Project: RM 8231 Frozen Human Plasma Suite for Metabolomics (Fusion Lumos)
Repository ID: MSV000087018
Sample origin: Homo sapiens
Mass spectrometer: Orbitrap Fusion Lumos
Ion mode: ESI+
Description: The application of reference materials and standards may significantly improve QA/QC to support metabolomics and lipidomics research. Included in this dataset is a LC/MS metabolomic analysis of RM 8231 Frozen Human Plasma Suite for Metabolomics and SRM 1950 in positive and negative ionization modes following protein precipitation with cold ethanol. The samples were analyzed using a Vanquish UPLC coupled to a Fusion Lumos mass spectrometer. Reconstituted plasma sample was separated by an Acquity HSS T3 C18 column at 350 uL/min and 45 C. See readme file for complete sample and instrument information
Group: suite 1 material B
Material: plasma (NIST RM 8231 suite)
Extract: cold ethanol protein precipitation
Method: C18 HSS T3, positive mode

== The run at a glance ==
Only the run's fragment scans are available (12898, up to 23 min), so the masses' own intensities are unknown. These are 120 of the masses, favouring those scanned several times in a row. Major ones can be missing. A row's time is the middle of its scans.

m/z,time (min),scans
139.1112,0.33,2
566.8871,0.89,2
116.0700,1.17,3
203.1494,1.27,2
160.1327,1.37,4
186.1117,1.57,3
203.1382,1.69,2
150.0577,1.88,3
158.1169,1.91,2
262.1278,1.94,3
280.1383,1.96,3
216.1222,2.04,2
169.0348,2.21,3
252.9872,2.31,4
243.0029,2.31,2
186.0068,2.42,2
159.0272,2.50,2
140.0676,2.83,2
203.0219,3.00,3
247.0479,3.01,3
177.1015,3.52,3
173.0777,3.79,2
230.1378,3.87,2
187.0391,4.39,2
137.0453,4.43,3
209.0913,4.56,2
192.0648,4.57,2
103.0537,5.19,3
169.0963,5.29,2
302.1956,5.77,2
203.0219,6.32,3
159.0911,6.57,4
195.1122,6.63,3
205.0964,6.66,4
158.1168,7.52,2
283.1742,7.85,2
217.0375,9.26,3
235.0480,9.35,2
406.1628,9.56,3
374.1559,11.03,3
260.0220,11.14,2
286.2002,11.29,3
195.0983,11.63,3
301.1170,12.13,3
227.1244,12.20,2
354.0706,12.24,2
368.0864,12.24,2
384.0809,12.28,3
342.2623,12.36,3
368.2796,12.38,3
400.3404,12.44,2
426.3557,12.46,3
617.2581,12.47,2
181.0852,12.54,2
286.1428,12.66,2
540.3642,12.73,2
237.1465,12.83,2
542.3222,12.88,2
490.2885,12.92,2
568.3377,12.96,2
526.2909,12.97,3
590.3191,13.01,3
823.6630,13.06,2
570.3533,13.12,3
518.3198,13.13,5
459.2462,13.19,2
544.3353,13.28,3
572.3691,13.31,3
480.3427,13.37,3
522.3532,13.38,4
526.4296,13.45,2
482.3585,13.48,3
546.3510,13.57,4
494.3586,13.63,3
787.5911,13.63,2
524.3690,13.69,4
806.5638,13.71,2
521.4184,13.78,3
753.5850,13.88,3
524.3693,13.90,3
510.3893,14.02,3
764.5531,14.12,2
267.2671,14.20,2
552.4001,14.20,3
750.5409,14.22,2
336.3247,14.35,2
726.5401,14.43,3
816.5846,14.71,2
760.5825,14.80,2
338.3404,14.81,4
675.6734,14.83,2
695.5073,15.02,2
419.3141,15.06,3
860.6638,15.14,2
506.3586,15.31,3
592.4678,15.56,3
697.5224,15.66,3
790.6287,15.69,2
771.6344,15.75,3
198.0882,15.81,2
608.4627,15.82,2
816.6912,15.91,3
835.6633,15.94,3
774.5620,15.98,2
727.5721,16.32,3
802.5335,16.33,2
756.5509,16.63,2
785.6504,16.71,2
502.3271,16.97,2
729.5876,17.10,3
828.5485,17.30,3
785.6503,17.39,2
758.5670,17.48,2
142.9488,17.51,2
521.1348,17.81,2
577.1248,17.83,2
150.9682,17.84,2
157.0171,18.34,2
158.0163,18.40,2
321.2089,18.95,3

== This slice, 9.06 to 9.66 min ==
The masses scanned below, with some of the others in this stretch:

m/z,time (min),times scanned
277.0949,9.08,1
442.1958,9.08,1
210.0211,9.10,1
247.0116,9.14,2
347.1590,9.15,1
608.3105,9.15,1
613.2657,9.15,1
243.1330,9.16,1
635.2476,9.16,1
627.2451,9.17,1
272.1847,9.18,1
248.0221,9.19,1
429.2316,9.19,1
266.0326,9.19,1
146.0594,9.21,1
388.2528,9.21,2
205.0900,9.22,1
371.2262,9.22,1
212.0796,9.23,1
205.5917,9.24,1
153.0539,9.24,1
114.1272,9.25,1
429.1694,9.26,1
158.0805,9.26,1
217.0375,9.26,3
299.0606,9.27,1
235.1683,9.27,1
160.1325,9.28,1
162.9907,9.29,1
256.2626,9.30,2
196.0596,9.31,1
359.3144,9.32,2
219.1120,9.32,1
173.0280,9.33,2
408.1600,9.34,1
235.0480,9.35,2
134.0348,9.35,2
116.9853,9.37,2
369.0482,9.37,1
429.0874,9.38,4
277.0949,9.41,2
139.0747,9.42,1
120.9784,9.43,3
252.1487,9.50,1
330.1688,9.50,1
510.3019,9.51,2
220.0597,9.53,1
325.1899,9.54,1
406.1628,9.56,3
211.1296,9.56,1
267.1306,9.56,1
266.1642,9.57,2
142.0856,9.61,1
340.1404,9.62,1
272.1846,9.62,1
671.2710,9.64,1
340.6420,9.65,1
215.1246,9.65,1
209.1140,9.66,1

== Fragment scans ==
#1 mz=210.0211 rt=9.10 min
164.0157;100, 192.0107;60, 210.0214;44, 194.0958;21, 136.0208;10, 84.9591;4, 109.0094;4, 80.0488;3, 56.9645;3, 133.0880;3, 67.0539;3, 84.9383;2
Ion C9H8NO3S+, likely [M+H]+ of C9H7NO3S; structure open.
Assigned peaks: 210.0214 C9H8NO3S+ precursor; 192.0107 C9H6NO2S+ (H2O lost); 164.0157 C8H6NOS+ (CH2O2 lost); 136.0208 C7H6NS+ (C2H2O3 lost)
Candidates for C9H7NO3S [M+H]+, with the chance of each: 2-(2-oxo-1,3-benzothiazol-3-yl)acetic acid, O=C(O)Cn1c(=O)sc2ccccc21 (0.25); other (0.75)

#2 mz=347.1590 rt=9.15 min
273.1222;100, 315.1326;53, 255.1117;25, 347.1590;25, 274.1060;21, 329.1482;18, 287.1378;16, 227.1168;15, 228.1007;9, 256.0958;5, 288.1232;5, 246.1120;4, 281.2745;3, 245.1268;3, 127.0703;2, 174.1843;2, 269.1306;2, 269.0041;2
Composition C18H23N2O5+; not identified further.
Assigned peaks: 347.1590 C18H23N2O5+ precursor; 329.1482 C18H21N2O4+ (H2O lost); 315.1326 C17H19N2O4+ (CH4O lost); 287.1378 C16H19N2O3+ (C2H4O2 lost); 274.1060 C15H16NO4+ (C3H7NO lost); 273.1222 C15H17N2O3+ (C3H6O2 lost); 256.0958 C15H14NO3+ (C3H9NO2 lost); 255.1117 C15H15N2O2+ (C3H8O3 lost); 228.1007 C14H14NO2+; 227.1168 C14H15N2O+

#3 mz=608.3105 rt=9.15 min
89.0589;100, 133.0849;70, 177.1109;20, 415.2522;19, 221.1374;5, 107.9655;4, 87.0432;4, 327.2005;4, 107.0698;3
Ion C24H50NO16+, likely [M+NH4]+ of C24H46O16; structure open. Likely class: Organooxygen compounds.
Assigned peaks: 415.2522 C18H39O10+; 221.1374 C10H21O5+; 177.1109 C8H17O4+; 133.0849 C6H13O3+; 89.0589 C4H9O2+; 87.0432 C4H7O2+
Candidates for C24H46O16 [M+NH4]+, with the chance of each: O=C(O)C1OC(OCCOCCOCCOCCOCCOCCOCCOCCOCCO)C(O)C(O)C1O (in silico) (0.12); other (0.88)

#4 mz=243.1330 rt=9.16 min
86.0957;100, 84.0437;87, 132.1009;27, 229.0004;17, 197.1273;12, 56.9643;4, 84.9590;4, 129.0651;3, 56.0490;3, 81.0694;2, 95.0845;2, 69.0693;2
Composition C11H19N2O4+; not identified further. Likely class: Carboxylic acids and derivatives.
Assigned peaks: 197.1273 C10H17N2O2+ (CH2O2 lost); 132.1009 C6H14NO2+; 86.0957 C5H12N+; 84.0437 C4H6NO+

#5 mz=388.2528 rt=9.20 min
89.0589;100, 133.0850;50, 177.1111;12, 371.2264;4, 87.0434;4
[M+NH4]+ of C16H34O9: Octaethylene glycol, OCCOCCOCCOCCOCCOCCOCCOCCO.
Assigned peaks: 177.1111 C8H17O4+ (*CCOCCOCCOCCO); 133.0850 C6H13O3+ (*CCOCCOCCO); 89.0589 C4H9O2+ (*CCOCCO)
Candidates for C16H34O9 [M+NH4]+, with the chance of each: Octaethylene glycol, OCCOCCOCCOCCOCCOCCOCCOCCO (0.91); other (0.09)

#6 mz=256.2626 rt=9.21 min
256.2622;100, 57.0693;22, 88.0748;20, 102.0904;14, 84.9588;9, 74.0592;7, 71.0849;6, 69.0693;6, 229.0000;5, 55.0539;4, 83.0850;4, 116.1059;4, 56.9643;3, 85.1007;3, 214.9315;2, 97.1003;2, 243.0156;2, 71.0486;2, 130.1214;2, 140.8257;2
[M+H]+ of C16H33NO; probably Palmitamide, CCCCCCCCCCCCCCCC(N)=O or a near isomer. Likely class: Fatty Acyls.
Assigned peaks: 256.2622 C16H34NO+ precursor; 130.1214 C7H16NO+; 116.1059 C6H14NO+; 102.0904 C5H12NO+; 97.1003 C7H13+; 88.0748 C4H10NO+; 85.1007 C6H13+; 83.0850 C6H11+; 74.0592 C3H8NO+; 71.0849 C5H11+; 71.0486 C4H7O+; 69.0693 C5H9+; 57.0693 C4H9+; 55.0539 C4H7+

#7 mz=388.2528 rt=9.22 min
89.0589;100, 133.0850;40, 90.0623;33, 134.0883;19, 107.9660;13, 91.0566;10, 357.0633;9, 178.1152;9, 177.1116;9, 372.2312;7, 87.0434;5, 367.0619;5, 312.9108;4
Likely Octaethylene glycol, OCCOCCOCCOCCOCCOCCOCCOCCO (C16H34O9, [M+NH4]+). Likely class: Organooxygen compounds.
Assigned peaks: 177.1116 C8H17O4+ (*CCOCCOCCOCCO); 133.0850 C6H13O3+ (*CCOCCOCCO); 89.0589 C4H9O2+ (*CCOCCO); 87.0434 C4H7O2+
Candidates for C16H34O9 [M+NH4]+, with the chance of each: Octaethylene glycol, OCCOCCOCCOCCOCCOCCOCCOCCO (0.78); other (0.22)

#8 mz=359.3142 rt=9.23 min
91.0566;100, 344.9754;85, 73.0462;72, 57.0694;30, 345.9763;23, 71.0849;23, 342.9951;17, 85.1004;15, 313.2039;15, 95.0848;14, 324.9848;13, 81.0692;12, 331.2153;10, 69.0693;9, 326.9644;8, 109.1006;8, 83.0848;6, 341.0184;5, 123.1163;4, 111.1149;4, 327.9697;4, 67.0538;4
Composition C21H43O4+; not identified further. Some main peaks are unassigned, so the spectrum may be mixed.

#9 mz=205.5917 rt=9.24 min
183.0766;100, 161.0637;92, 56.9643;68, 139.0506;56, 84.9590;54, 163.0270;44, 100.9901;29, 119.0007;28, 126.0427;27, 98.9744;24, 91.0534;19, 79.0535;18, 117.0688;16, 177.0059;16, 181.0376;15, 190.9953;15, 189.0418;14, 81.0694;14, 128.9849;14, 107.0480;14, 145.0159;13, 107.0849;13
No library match. Formula: undetermined.

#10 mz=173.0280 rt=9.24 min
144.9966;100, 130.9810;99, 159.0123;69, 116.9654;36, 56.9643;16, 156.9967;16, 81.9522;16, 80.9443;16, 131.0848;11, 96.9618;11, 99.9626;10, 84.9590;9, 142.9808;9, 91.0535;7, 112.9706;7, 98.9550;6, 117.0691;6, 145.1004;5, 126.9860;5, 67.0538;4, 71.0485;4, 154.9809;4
Likely inorganic or metal-containing ion. This scan alone may not settle the call.

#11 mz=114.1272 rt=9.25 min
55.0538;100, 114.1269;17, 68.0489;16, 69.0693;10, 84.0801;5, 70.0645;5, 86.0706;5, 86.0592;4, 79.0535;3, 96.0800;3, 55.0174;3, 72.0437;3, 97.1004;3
Composition C7H16N+; not identified further.
Assigned peaks: 114.1269 C7H16N+ precursor; 84.0801 C5H10N+ (C2H6 lost); 70.0645 C4H8N+ (C3H8 lost); 69.0693 C5H9+ (C2H7N lost); 55.0538 C4H7+ (C3H9N lost)

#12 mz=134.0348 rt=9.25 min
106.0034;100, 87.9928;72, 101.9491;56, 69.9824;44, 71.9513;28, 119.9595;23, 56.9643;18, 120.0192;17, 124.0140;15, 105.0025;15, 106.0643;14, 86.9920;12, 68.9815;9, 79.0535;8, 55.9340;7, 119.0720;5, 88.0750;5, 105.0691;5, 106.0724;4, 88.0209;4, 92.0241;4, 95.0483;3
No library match. Formula: undetermined. Neutral losses: C2H4 to 106.0034, C2H6O to 87.9928. Low-mass fragments fit 79.0535 C6H7+.

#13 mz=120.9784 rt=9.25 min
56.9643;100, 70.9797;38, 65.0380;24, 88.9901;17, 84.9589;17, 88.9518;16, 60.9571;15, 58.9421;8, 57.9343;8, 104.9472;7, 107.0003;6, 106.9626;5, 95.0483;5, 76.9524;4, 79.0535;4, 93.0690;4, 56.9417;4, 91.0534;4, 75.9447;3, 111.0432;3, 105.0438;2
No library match. Formula: undetermined. Neutral losses: CH4O to 88.9518, C2H4O2 to 60.9571.

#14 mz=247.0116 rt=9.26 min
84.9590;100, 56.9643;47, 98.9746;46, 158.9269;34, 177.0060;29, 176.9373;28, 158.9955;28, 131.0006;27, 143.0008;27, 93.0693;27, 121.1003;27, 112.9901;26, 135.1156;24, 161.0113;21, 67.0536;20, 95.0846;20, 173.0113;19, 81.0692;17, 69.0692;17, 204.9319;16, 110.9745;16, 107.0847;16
Probably not a sample metabolite as such: calcium adduct ion, CaC7H11O7+.

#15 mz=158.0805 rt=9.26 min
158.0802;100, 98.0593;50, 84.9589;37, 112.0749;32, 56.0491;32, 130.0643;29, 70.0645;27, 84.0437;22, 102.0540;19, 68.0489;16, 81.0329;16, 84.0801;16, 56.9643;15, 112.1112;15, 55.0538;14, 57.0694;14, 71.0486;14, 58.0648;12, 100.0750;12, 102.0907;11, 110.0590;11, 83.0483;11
Ion C7H12NO3+, likely [M+H]+ of C7H11NO3; structure open.
Assigned peaks: 158.0802 C7H12NO3+ precursor; 112.0749 C6H10NO+ (CH2O2 lost); 110.0590 C6H8NO+ (CH4O2 lost); 102.0907 C5H12NO+ (C2O2 lost); 102.0540 C4H8NO2+ (C3H4O lost); 100.0750 C5H10NO+ (C2H2O2 lost); 98.0593 C5H8NO+ (C2H4O2 lost); 84.0801 C5H10N+ (C2H2O3 lost); 84.0437 C4H6NO+ (C3H6O2 lost); 83.0483 C5H7O+ (C2H5NO2 lost); 81.0329 C5H5O+ (C2H7NO2 lost); 71.0486 C4H7O+ (C3H5NO2 lost); 70.0645 C4H8N+ (C3H4O3 lost); 68.0489 C4H6N+ (C3H6O3 lost); 58.0648 C3H8N+; 57.0694 C4H9+; 56.0491 C3H6N+; 55.0538 C4H7+

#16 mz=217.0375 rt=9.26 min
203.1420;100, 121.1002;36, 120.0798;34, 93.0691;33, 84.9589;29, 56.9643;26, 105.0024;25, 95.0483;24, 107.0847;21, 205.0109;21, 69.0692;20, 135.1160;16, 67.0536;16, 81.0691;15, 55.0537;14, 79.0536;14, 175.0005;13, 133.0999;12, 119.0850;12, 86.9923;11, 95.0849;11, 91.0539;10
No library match. Formula: undetermined. Low-mass fragments fit 95.0483 C6H7O+, 81.0691 C6H9+, 79.0536 C6H7+, 69.0692 C5H9+, 67.0536 C5H7+, 55.0537 C4H7+.

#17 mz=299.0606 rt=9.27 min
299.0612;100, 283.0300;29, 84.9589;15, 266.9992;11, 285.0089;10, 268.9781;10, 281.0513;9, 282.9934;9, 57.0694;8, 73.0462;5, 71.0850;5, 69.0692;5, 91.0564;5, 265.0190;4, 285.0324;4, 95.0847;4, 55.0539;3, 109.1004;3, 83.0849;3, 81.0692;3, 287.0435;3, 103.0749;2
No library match. Formula: undetermined. Low-mass fragments fit 95.0847 C7H11+, 83.0849 C6H11+, 81.0692 C6H9+, 71.0850 C5H11+, 69.0692 C5H9+, 57.0694 C4H9+, 55.0539 C4H7+.

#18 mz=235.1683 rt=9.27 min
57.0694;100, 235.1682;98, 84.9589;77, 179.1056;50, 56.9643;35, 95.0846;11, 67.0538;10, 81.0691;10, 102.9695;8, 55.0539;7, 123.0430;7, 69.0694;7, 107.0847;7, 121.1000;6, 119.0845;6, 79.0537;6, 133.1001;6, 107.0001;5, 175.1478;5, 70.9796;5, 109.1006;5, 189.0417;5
[M+H]+ of C15H22O2; a weak lead is 3,5-Ditert-butyl-4-hydroxybenzaldehyde, CC(C)(C)c1cc(C=O)cc(C(C)(C)C)c1O or something close to it.
Assigned peaks: 235.1682 C15H23O2+ precursor; 179.1056 C11H15O2+ (C4H8 lost); 175.1478 C13H19+ (C2H4O2 lost); 133.1001 C10H13+; 123.0430 C7H7O2+; 121.1000 C9H13+; 119.0845 C9H11+; 109.1006 C8H13+; 107.0847 C8H11+; 95.0846 C7H11+; 81.0691 C6H9+; 79.0537 C6H7+; 69.0694 C5H9+; 67.0538 C5H7+; 57.0694 C4H9+; 55.0539 C4H7+
Candidates for C15H22O2 [M+H]+, with the chance of each: 3,5-Ditert-butyl-4-hydroxybenzaldehyde, CC(C)(C)c1cc(C=O)cc(C(C)(C)C)c1O (0.36); 3,5-Di-tert-butylsalicylaldehyde, CC(C)(C)c1cc(C=O)c(O)c(C(C)(C)C)c1 (0.12); other (0.52)

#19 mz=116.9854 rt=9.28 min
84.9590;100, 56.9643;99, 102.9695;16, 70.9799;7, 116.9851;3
Likely inorganic or metal-containing ion.

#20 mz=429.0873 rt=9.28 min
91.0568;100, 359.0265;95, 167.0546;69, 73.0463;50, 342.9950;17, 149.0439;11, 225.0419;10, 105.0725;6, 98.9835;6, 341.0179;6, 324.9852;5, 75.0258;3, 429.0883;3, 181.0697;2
Likely siloxane background ion.

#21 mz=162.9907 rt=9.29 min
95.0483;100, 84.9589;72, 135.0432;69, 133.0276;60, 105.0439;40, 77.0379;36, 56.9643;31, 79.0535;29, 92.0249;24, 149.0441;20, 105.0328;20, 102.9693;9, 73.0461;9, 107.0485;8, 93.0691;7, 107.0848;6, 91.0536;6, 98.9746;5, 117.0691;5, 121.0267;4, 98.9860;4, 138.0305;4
Probably not a sample metabolite as such: calcium adduct ion, CaC3H7O5+.

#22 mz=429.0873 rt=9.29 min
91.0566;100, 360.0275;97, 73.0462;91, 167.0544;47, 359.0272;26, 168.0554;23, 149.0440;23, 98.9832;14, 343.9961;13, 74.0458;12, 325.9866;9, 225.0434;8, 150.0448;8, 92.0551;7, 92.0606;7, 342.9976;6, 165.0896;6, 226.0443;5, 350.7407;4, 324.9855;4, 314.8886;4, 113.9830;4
Likely siloxane background ion. This scan alone may not settle the call.

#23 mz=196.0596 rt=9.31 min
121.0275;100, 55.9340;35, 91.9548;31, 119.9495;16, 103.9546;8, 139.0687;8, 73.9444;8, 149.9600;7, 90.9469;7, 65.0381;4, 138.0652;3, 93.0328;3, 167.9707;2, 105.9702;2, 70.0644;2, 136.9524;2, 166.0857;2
Composition C9H10NO4+; not identified further.
Assigned peaks: 121.0275 C7H5O2+ (C2H5NO2 lost)

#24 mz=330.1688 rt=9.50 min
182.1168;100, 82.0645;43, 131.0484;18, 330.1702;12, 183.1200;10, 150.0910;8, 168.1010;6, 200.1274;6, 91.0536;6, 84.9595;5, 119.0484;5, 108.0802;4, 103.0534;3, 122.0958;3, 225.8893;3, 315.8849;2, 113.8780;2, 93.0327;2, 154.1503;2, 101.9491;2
Level 3: related to the [M+H]+ ion of Cocaine, COC(=O)C1C(OC(=O)c2ccccc2)CC2CCC1N2C, with +C2H2 (+26.0157 Da). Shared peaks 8, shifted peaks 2. That gives C19H23NO4 ([M+H]+). The scaffold is a hypothesis.
Assigned peaks: 330.1702 C19H24NO4+ precursor; 182.1168 C10H16NO2+; 150.0910 C9H12NO+; 131.0484 C9H7O+; 122.0958 C8H12N+; 119.0484 C8H7O+; 108.0802 C7H10N+; 103.0534 C8H7+; 93.0327 C6H5O+; 91.0536 C7H7+; 82.0645 C5H8N+

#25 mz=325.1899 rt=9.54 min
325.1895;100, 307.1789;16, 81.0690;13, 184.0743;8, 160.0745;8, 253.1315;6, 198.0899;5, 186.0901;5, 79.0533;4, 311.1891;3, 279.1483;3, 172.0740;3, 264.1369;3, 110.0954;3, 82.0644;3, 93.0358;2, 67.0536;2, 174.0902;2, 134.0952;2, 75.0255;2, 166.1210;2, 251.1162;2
Putatively Quinidine (C20H24N2O2, [M+H]+): C=CC1CN2CCC1CC2C(O)c1ccnc2ccc(OC)cc12 Isomers are not excluded.
Assigned peaks: 325.1895 C20H25N2O2+ precursor; 307.1789 C20H23N2O+ (H2O lost); 264.1369 C18H18NO+ (C2H7NO lost); 253.1315 C16H17N2O+ (C4H8O lost); 251.1162 C16H15N2O+ (C4H10O lost); 198.0899 C13H12NO+; 186.0901 C12H12NO+; 172.0740 C11H10NO+; 166.1210 C10H16NO+; 160.0745 C10H10NO+; 134.0952 C9H12N+; 110.0954 C7H12N+; 81.0690 C6H9+; 79.0533 C6H7+

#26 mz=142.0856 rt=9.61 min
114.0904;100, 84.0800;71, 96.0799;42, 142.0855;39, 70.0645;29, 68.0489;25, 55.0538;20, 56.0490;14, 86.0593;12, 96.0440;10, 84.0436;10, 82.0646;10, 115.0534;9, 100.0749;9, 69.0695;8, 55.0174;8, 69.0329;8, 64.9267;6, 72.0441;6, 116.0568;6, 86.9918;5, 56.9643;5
Ion C7H12NO2+, likely [M+H]+ of C7H11NO2; structure open.
Assigned peaks: 142.0855 C7H12NO2+ precursor; 114.0904 C6H12NO+ (CO lost); 100.0749 C5H10NO+ (C2H2O lost); 96.0799 C6H10N+ (CH2O2 lost); 96.0440 C5H6NO+ (C2H6O lost); 86.0593 C4H8NO+ (C3H4O lost); 84.0800 C5H10N+ (C2H2O2 lost); 84.0436 C4H6NO+ (C3H6O lost); 82.0646 C5H8N+ (C2H4O2 lost); 72.0441 C3H6NO+ (C4H6O lost); 70.0645 C4H8N+ (C3H4O2 lost); 69.0695 C5H9+ (C2H3NO2 lost); 69.0329 C4H5O+ (C3H7NO lost); 68.0489 C4H6N+ (C3H6O2 lost); 56.0490 C3H6N+ (C4H6O2 lost); 55.0538 C4H7+ (C3H5NO2 lost); 55.0174 C3H3O+ (C4H9NO lost)
Candidates for C7H11NO2 [M+H]+, with the chance of each: 3,5,6,7,8,8a-hexahydro-[1,3]oxazolo[3,4-a]pyridin-1-one, O=C1OCN2CCCCC12 (0.19); 4-prop-2-enylmorpholin-3-one, C=CCN1CCOCC1=O (0.12); 6,7,8,8a-tetrahydro-1H-pyrrolo[2,1-c][1,4]oxazin-4-one, O=C1COCC2CCCN12 (0.09); other (0.60)

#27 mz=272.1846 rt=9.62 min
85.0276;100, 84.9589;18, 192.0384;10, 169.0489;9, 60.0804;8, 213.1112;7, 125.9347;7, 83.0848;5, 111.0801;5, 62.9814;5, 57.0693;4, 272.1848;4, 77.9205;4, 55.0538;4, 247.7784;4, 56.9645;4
Fragments are those of a acylcarnitine. Mass fits CAR 7:1, C14H25NO4, as [M+H]+.
Assigned peaks: 272.1848 C14H26NO4+ precursor; 213.1112 C11H17O4+ (C3H9N lost); 111.0801 C7H11O+; 85.0276 C4H5O2+; 83.0848 C6H11+; 60.0804 C3H10N+; 57.0693 C4H9+

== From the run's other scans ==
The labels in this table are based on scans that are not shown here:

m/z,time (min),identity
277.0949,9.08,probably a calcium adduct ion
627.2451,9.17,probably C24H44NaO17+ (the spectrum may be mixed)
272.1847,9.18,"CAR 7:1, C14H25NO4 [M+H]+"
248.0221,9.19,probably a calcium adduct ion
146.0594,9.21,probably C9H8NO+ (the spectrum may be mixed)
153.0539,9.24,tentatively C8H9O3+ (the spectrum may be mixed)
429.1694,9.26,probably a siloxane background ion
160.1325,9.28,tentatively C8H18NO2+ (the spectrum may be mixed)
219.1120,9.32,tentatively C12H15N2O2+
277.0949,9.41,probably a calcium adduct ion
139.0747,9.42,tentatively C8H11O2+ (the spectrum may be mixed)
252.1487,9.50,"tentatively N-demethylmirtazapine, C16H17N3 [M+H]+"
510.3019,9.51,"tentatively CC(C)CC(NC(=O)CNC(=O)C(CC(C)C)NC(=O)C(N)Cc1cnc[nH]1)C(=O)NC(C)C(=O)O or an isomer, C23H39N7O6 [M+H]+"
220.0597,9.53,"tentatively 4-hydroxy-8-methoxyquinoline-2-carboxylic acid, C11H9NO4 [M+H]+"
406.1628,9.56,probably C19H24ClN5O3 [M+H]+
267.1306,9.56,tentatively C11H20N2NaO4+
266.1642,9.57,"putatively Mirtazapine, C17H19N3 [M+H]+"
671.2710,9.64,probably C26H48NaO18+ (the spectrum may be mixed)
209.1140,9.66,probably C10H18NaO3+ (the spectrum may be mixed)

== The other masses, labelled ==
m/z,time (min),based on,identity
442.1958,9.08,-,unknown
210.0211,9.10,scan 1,probably C9H7NO3S [M+H]+
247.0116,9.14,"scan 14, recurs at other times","probably a calcium adduct ion (perhaps background, or a peak's tail)"
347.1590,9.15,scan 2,C18H23N2O5+
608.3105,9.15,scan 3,probably C24H46O16 [M+NH4]+
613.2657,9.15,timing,probably [M+Na]+ of the molecule that gives 608.3105 (C24H46O16)
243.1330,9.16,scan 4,C11H19N2O4+
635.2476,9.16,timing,probably [M+2Na-H]+ of the molecule that gives 608.3105 (C24H46O16)
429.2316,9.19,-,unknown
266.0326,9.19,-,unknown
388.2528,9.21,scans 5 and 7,"Octaethylene glycol, C16H34O9 [M+NH4]+, usually a lab contaminant"
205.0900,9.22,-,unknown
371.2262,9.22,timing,"probably [M+H]+ of the molecule that gives 388.2528 (Octaethylene glycol), usually a lab contaminant"
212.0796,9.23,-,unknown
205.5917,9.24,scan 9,unknown
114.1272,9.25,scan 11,C7H16N+
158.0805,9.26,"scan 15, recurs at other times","probably C7H11NO3 [M+H]+ (perhaps background, or a peak's tail)"
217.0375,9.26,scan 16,unknown
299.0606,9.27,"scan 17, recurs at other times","unknown (perhaps background, or a peak's tail)"
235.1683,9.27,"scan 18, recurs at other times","tentatively 3,5-Ditert-butyl-4-hydroxybenzaldehyde or an isomer, C15H22O2 [M+H]+, usually a lab contaminant (perhaps background, or a peak's tail)"
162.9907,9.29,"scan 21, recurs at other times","probably a calcium adduct ion (perhaps background, or a peak's tail)"
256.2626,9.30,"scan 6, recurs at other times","likely Palmitamide or an isomer, C16H33NO [M+H]+, usually a lab contaminant (perhaps background, or a peak's tail)"
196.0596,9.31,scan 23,C9H10NO4+
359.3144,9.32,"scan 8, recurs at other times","probably C21H43O4+ (the spectrum may be mixed) (perhaps background, or a peak's tail)"
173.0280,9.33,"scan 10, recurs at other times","probably an inorganic or metal-containing ion (perhaps background, or a peak's tail)"
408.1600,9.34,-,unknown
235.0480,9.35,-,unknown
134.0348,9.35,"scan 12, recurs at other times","unknown (perhaps background, or a peak's tail)"
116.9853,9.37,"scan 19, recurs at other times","probably an inorganic or metal-containing ion (perhaps background, or a peak's tail)"
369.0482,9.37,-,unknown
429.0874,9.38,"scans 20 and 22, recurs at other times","probably a siloxane background ion (perhaps background, or a peak's tail)"
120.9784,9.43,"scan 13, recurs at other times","unknown (perhaps background, or a peak's tail)"
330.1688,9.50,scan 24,probably C19H23NO4 [M+H]+
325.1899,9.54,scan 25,"putatively Quinidine, C20H24N2O2 [M+H]+"
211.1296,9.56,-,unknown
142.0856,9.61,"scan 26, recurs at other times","probably C7H11NO2 [M+H]+ (perhaps background, or a peak's tail)"
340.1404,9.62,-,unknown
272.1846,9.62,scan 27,"CAR 7:1, C14H25NO4 [M+H]+"
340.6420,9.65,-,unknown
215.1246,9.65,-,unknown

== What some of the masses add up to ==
- At 9.15 min, 3 masses probably come from one molecule, C24H46O16: 608.3105 [M+NH4]+, 613.2657 [M+Na]+ and 635.2476 [M+2Na-H]+.
- At 9.21 min, 2 masses probably come from one molecule, Octaethylene glycol (C16H34O9), usually a lab contaminant: 388.2528 [M+NH4]+ and 371.2262 [M+H]+.